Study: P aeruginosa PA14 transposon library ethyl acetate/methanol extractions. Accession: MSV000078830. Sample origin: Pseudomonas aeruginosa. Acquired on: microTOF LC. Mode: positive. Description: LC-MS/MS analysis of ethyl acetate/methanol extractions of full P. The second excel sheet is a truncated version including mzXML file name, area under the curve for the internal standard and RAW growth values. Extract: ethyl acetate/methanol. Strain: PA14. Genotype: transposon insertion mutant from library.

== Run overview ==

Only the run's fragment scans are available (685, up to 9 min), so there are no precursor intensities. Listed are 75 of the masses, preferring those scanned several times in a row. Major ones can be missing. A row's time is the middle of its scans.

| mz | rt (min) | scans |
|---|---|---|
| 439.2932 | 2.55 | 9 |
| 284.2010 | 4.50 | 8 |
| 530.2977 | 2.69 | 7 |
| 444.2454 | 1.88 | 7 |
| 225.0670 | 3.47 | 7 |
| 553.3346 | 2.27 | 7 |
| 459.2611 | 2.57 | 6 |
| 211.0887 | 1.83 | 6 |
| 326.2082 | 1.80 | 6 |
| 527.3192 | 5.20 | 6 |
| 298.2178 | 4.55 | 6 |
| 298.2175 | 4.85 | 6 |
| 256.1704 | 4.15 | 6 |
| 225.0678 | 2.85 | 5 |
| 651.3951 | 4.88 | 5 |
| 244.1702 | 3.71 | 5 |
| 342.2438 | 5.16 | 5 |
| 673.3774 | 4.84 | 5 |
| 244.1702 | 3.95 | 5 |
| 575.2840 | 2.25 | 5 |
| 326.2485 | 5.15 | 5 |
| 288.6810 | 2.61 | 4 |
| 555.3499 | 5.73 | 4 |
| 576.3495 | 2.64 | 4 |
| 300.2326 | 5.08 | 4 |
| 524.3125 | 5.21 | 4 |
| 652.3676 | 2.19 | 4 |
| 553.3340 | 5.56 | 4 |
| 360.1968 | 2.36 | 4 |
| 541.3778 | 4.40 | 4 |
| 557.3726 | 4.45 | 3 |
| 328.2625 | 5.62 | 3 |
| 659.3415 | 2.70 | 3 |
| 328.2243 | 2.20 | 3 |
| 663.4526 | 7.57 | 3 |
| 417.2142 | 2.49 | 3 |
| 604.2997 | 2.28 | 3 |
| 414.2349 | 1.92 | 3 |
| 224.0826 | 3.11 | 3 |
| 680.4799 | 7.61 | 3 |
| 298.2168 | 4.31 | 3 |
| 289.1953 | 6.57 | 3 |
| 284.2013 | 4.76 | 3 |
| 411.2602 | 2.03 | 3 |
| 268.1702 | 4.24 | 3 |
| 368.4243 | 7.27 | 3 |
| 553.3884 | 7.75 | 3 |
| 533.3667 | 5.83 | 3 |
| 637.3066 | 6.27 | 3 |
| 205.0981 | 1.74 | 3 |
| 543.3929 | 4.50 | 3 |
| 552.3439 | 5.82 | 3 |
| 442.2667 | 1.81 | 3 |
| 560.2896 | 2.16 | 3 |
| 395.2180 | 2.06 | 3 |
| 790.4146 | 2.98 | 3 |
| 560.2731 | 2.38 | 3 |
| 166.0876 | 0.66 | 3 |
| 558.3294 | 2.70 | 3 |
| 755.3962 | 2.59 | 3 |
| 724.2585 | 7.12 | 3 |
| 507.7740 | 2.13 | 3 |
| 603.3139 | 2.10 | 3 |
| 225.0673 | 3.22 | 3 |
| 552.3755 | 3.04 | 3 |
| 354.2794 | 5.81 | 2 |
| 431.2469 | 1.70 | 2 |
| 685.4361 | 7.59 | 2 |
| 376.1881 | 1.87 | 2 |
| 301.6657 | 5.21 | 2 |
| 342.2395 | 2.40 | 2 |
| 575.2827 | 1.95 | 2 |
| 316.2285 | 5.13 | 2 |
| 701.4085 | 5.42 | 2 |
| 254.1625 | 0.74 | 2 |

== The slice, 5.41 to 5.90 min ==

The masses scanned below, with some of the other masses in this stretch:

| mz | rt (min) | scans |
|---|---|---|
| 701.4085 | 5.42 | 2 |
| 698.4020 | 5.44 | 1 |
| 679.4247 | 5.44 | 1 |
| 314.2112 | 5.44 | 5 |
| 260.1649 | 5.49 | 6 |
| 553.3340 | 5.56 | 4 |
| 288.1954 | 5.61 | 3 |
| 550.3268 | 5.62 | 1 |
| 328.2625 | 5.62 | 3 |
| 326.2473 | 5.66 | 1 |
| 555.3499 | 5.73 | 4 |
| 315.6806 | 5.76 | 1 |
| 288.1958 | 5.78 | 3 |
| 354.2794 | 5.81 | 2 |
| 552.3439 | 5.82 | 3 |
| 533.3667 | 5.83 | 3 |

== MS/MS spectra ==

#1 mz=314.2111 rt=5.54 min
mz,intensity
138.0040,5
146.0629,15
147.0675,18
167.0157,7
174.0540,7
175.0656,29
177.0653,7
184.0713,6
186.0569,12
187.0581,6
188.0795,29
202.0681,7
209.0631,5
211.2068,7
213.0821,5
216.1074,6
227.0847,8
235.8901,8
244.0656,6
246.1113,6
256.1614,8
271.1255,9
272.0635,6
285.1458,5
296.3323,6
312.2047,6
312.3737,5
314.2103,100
Ion formula probably C20H28NO2+. A better scan would help confirm this.

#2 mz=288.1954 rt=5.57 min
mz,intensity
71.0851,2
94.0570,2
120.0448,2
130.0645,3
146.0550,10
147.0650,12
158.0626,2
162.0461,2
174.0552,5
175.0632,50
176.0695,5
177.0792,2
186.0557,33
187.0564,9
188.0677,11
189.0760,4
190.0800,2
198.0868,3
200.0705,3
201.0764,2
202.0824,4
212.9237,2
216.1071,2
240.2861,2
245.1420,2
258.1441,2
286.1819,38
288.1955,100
Ion formula C18H26NO2+; adduct and structure open.

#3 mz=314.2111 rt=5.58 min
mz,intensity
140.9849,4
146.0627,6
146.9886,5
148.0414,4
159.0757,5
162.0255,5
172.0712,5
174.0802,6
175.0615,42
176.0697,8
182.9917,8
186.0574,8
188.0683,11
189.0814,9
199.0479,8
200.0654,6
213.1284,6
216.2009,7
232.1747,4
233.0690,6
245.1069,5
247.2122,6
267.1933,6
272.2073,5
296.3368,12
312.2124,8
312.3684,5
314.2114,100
Ion formula probably C20H28NO2+.

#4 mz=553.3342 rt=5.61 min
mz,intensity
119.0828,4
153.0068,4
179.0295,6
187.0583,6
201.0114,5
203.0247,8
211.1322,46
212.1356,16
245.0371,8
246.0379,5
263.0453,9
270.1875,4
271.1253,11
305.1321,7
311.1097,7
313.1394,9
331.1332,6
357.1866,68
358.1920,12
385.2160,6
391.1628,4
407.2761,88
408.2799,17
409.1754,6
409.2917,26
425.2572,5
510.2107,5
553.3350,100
Ion formula probably C28H50NaO9+. A better scan would help confirm this. Confidence 0.58.
Peaks: 553.3350 C28H50NaO9+ precursor; 425.2572 C23H37O7+; 407.2761 C22H40NaO5+; 385.2160 C18H34NaO7+; 331.1332 C13H24NaO8+; 311.1097 C13H20NaO7+; 179.0295 C7H8NaO4+
Ranked candidates for C28H50O9 [M+Na]+: 0.11 CCCCCCC=CCC(CC(=O)OC(CCCCCCC)CC(=O)O)OC1OC(C)C(O)C(O)C1O; 0.03 CCCCCCCC=CC(CC(=O)O)OC(=O)CC(CCCCCCC)OC1OC(C)C(O)C(O)C1O (in silico); 0.86 something else

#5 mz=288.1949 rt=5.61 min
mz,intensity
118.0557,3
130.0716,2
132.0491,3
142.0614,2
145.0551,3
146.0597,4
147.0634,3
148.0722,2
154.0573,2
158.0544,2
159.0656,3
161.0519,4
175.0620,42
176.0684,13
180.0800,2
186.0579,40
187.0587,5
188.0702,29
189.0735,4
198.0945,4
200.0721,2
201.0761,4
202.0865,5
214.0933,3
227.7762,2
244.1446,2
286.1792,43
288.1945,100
Ion formula C18H26NO2+; adduct and structure open.

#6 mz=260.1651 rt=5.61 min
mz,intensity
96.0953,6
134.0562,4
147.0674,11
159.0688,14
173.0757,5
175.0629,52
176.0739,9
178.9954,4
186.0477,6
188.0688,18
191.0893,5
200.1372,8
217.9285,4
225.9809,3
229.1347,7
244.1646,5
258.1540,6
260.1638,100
Likely formula C16H21NO2 ([M+H]+, ion C16H22NO2+). Confidence 0.89.
Peaks: 260.1638 C16H22NO2+ precursor; 188.0688 C11H10NO2+ (C5H12 lost)
Ranked candidates for C16H21NO2 [M+H]+: 0.44 2-heptyl-3-hydroxy-4(1H)-Quinolone, CCCCCCCc1nc2ccccc2c(O)c1O; 0.56 something else

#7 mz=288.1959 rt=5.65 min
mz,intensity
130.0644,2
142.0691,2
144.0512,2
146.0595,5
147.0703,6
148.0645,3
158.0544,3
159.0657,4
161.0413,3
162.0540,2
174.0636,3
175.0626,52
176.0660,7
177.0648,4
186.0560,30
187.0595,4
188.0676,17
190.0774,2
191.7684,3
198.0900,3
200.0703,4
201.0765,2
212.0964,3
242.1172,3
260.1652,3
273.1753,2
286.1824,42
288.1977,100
Ion formula probably C18H26NO2+. A better scan would help confirm this.

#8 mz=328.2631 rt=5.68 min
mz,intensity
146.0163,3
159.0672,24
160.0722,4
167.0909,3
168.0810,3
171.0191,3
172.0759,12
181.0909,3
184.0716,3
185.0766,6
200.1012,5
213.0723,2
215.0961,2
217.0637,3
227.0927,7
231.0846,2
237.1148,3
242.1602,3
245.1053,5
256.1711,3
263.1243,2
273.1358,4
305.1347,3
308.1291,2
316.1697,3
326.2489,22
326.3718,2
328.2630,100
Ion formula probably C22H34NO+. A better scan would help confirm this.

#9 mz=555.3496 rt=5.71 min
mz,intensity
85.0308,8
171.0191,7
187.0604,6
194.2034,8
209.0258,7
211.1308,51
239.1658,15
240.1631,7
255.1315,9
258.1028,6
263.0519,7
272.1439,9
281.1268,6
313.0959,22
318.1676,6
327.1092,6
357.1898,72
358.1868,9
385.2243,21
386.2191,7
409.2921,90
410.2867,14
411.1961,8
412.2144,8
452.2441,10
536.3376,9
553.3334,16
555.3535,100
[M+Na]+ of C28H52O9; a weak lead is CCCCCCCCCC(CC(=O)O)OC(=O)CC(CCCCCCC)OC1OC(C)C(O)C(O)C1O or something close to it. A better scan would help confirm this. Confidence 0.50.
Peaks: 555.3535 C28H52NaO9+ precursor; 411.1961 C19H32NaO8+; 409.2921 C22H42NaO5+; 385.2243 C20H33O7+; 239.1658 C14H23O3+; 187.0604 C8H11O5+
Ranked candidates for C28H52O9 [M+Na]+: 0.34 CCCCCCCCCC(CC(=O)O)OC(=O)CC(CCCCCCC)OC1OC(C)C(O)C(O)C1O; 0.11 CCCCCCCCCC(CC(=O)OC(CCCCCCC)CC(=O)O)OC1OC(C)C(O)C(O)C1O; 0.55 something else

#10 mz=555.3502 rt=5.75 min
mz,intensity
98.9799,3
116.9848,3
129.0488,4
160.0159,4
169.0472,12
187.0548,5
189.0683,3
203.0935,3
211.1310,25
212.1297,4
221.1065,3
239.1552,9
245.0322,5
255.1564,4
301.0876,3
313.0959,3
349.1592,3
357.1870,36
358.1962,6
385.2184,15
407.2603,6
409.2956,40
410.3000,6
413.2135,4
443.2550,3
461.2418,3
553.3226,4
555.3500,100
[M+Na]+ of C28H52O9; a weak lead is CCCCCCCCCC(CC(=O)O)OC(=O)CC(CCCCCCC)OC1OC(C)C(O)C(O)C1O or something close to it. A better scan would help confirm this. Confidence 0.51.
Peaks: 555.3500 C28H52NaO9+ precursor; 413.2135 C19H34NaO8+; 203.0935 C9H15O5+; 169.0472 C6H10NaO4+
Ranked candidates for C28H52O9 [M+Na]+: 0.36 CCCCCCCCCC(CC(=O)O)OC(=O)CC(CCCCCCC)OC1OC(C)C(O)C(O)C1O; 0.09 CCCCCCCCCC(CC(=O)OC(CCCCCCC)CC(=O)O)OC1OC(C)C(O)C(O)C1O; 0.55 something else

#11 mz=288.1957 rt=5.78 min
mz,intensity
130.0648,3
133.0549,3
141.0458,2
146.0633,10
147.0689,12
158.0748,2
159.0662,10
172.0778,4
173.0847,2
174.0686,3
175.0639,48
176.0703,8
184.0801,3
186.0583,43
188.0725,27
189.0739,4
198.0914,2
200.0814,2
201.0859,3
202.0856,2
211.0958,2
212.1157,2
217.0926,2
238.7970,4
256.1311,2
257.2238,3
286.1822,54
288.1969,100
Ion formula C18H26NO2+; adduct and structure open.

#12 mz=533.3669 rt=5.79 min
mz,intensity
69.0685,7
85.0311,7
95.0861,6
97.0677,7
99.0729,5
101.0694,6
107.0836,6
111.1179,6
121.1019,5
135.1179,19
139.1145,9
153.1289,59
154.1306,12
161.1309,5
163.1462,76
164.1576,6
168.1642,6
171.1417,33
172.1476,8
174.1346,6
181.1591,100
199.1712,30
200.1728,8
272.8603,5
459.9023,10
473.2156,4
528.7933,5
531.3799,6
[M+H]+ of C28H52O9; a weak lead is CCCCCCCCCC(CC(=O)OC(CCCCCCC)CC(=O)O)OC1OC(C)C(O)C(O)C1O or something close to it. Confidence 0.52.
Peaks: 199.1712 C12H23O2+; 181.1591 C12H21O+; 163.1462 C12H19+; 161.1309 C12H17+; 153.1289 C10H17O+; 135.1179 C10H15+; 121.1019 C9H13+; 111.1179 C8H15+; 107.0836 C8H11+; 95.0861 C7H11+; 69.0685 C5H9+
Ranked candidates for C28H52O9 [M+H]+: 0.26 CCCCCCCCCC(CC(=O)OC(CCCCCCC)CC(=O)O)OC1OC(C)C(O)C(O)C1O; 0.18 CCCCCCCCCC(CC(=O)O)OC(=O)CC(CCCCCCC)OC1OC(C)C(O)C(O)C1O; 0.56 something else

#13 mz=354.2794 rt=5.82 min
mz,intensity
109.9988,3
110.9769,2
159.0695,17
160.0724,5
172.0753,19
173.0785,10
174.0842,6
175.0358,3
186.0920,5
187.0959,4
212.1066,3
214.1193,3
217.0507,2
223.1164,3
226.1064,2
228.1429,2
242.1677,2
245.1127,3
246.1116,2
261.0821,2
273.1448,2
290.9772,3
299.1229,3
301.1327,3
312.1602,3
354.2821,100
Ion formula probably C24H36NO+. A better scan would help confirm this.

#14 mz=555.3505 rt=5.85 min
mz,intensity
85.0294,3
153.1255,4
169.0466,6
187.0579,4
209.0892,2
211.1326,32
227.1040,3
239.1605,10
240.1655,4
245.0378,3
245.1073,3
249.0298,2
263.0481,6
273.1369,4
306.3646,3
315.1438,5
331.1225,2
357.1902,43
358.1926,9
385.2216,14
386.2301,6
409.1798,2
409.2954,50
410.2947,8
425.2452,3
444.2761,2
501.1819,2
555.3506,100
[M+Na]+ of C28H52O9; a weak lead is CCCCCCCCCC(CC(=O)O)OC(=O)CC(CCCCCCC)OC1OC(C)C(O)C(O)C1O or something close to it. Confidence 0.52. Likely class: Fatty Acyls.
Peaks: 555.3506 C28H52NaO9+ precursor; 239.1605 C12H24NaO3+; 169.0466 C6H10NaO4+; 85.0294 C4H5O2+
Ranked candidates for C28H52O9 [M+Na]+: 0.40 CCCCCCCCCC(CC(=O)O)OC(=O)CC(CCCCCCC)OC1OC(C)C(O)C(O)C1O; 0.15 CCCCCCCCCC(CC(=O)OC(CCCCCCC)CC(=O)O)OC1OC(C)C(O)C(O)C1O; 0.45 something else

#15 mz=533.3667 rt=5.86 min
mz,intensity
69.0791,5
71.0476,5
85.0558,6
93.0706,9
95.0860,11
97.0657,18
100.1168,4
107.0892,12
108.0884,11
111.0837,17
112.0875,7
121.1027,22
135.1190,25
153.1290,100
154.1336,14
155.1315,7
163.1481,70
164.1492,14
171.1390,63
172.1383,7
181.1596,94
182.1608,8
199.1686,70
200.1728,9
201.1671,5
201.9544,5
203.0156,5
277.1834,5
[M+H]+ of C28H52O9; a weak lead is CCCCCCCCCC(CC(=O)OC(CCCCCCC)CC(=O)O)OC1OC(C)C(O)C(O)C1O or something close to it. Confidence 0.52. Likely class: Fatty Acyls.
Peaks: 199.1686 C12H23O2+; 181.1596 C12H21O+; 171.1390 C10H19O2+; 163.1481 C12H19+; 153.1290 C10H17O+; 121.1027 C9H13+; 97.0657 C6H9O+; 95.0860 C7H11+; 93.0706 C7H9+; 71.0476 C4H7O+
Ranked candidates for C28H52O9 [M+H]+: 0.26 CCCCCCCCCC(CC(=O)OC(CCCCCCC)CC(=O)O)OC1OC(C)C(O)C(O)C1O; 0.18 CCCCCCCCCC(CC(=O)O)OC(=O)CC(CCCCCCC)OC1OC(C)C(O)C(O)C1O; 0.56 something else

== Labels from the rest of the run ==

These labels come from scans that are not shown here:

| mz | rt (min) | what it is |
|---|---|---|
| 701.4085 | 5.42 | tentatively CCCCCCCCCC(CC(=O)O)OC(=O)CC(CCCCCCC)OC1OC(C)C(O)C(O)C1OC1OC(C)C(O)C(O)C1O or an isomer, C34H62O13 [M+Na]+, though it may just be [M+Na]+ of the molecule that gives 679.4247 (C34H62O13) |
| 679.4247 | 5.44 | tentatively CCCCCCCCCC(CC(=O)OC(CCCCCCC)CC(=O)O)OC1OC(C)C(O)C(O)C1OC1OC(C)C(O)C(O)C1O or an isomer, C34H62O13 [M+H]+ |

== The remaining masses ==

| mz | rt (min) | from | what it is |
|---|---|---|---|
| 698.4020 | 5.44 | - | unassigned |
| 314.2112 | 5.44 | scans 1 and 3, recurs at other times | tentatively C20H28NO2+ (perhaps background, or a peak's tail) |
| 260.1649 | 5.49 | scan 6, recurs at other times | probably C16H21NO2 [M+H]+ (perhaps background, or a peak's tail) |
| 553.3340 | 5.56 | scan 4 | tentatively C28H50NaO9+ |
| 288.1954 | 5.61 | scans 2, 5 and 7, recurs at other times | probably C18H26NO2+ (perhaps background, or a peak's tail) |
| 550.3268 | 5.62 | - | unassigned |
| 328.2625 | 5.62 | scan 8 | tentatively C22H34NO+ |
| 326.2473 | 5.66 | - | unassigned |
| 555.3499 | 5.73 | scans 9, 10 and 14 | tentatively CCCCCCCCCC(CC(=O)O)OC(=O)CC(CCCCCCC)OC1OC(C)C(O)C(O)C1O or an isomer, C28H52O9 [M+Na]+ |
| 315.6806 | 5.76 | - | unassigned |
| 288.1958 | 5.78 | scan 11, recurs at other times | probably C18H26NO2+ (perhaps background, or a peak's tail) |
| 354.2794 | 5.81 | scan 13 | tentatively C24H36NO+ |
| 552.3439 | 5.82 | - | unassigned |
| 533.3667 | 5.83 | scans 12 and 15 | tentatively CCCCCCCCCC(CC(=O)OC(CCCCCCC)CC(=O)O)OC1OC(C)C(O)C(O)C1O or an isomer, C28H52O9 [M+H]+ |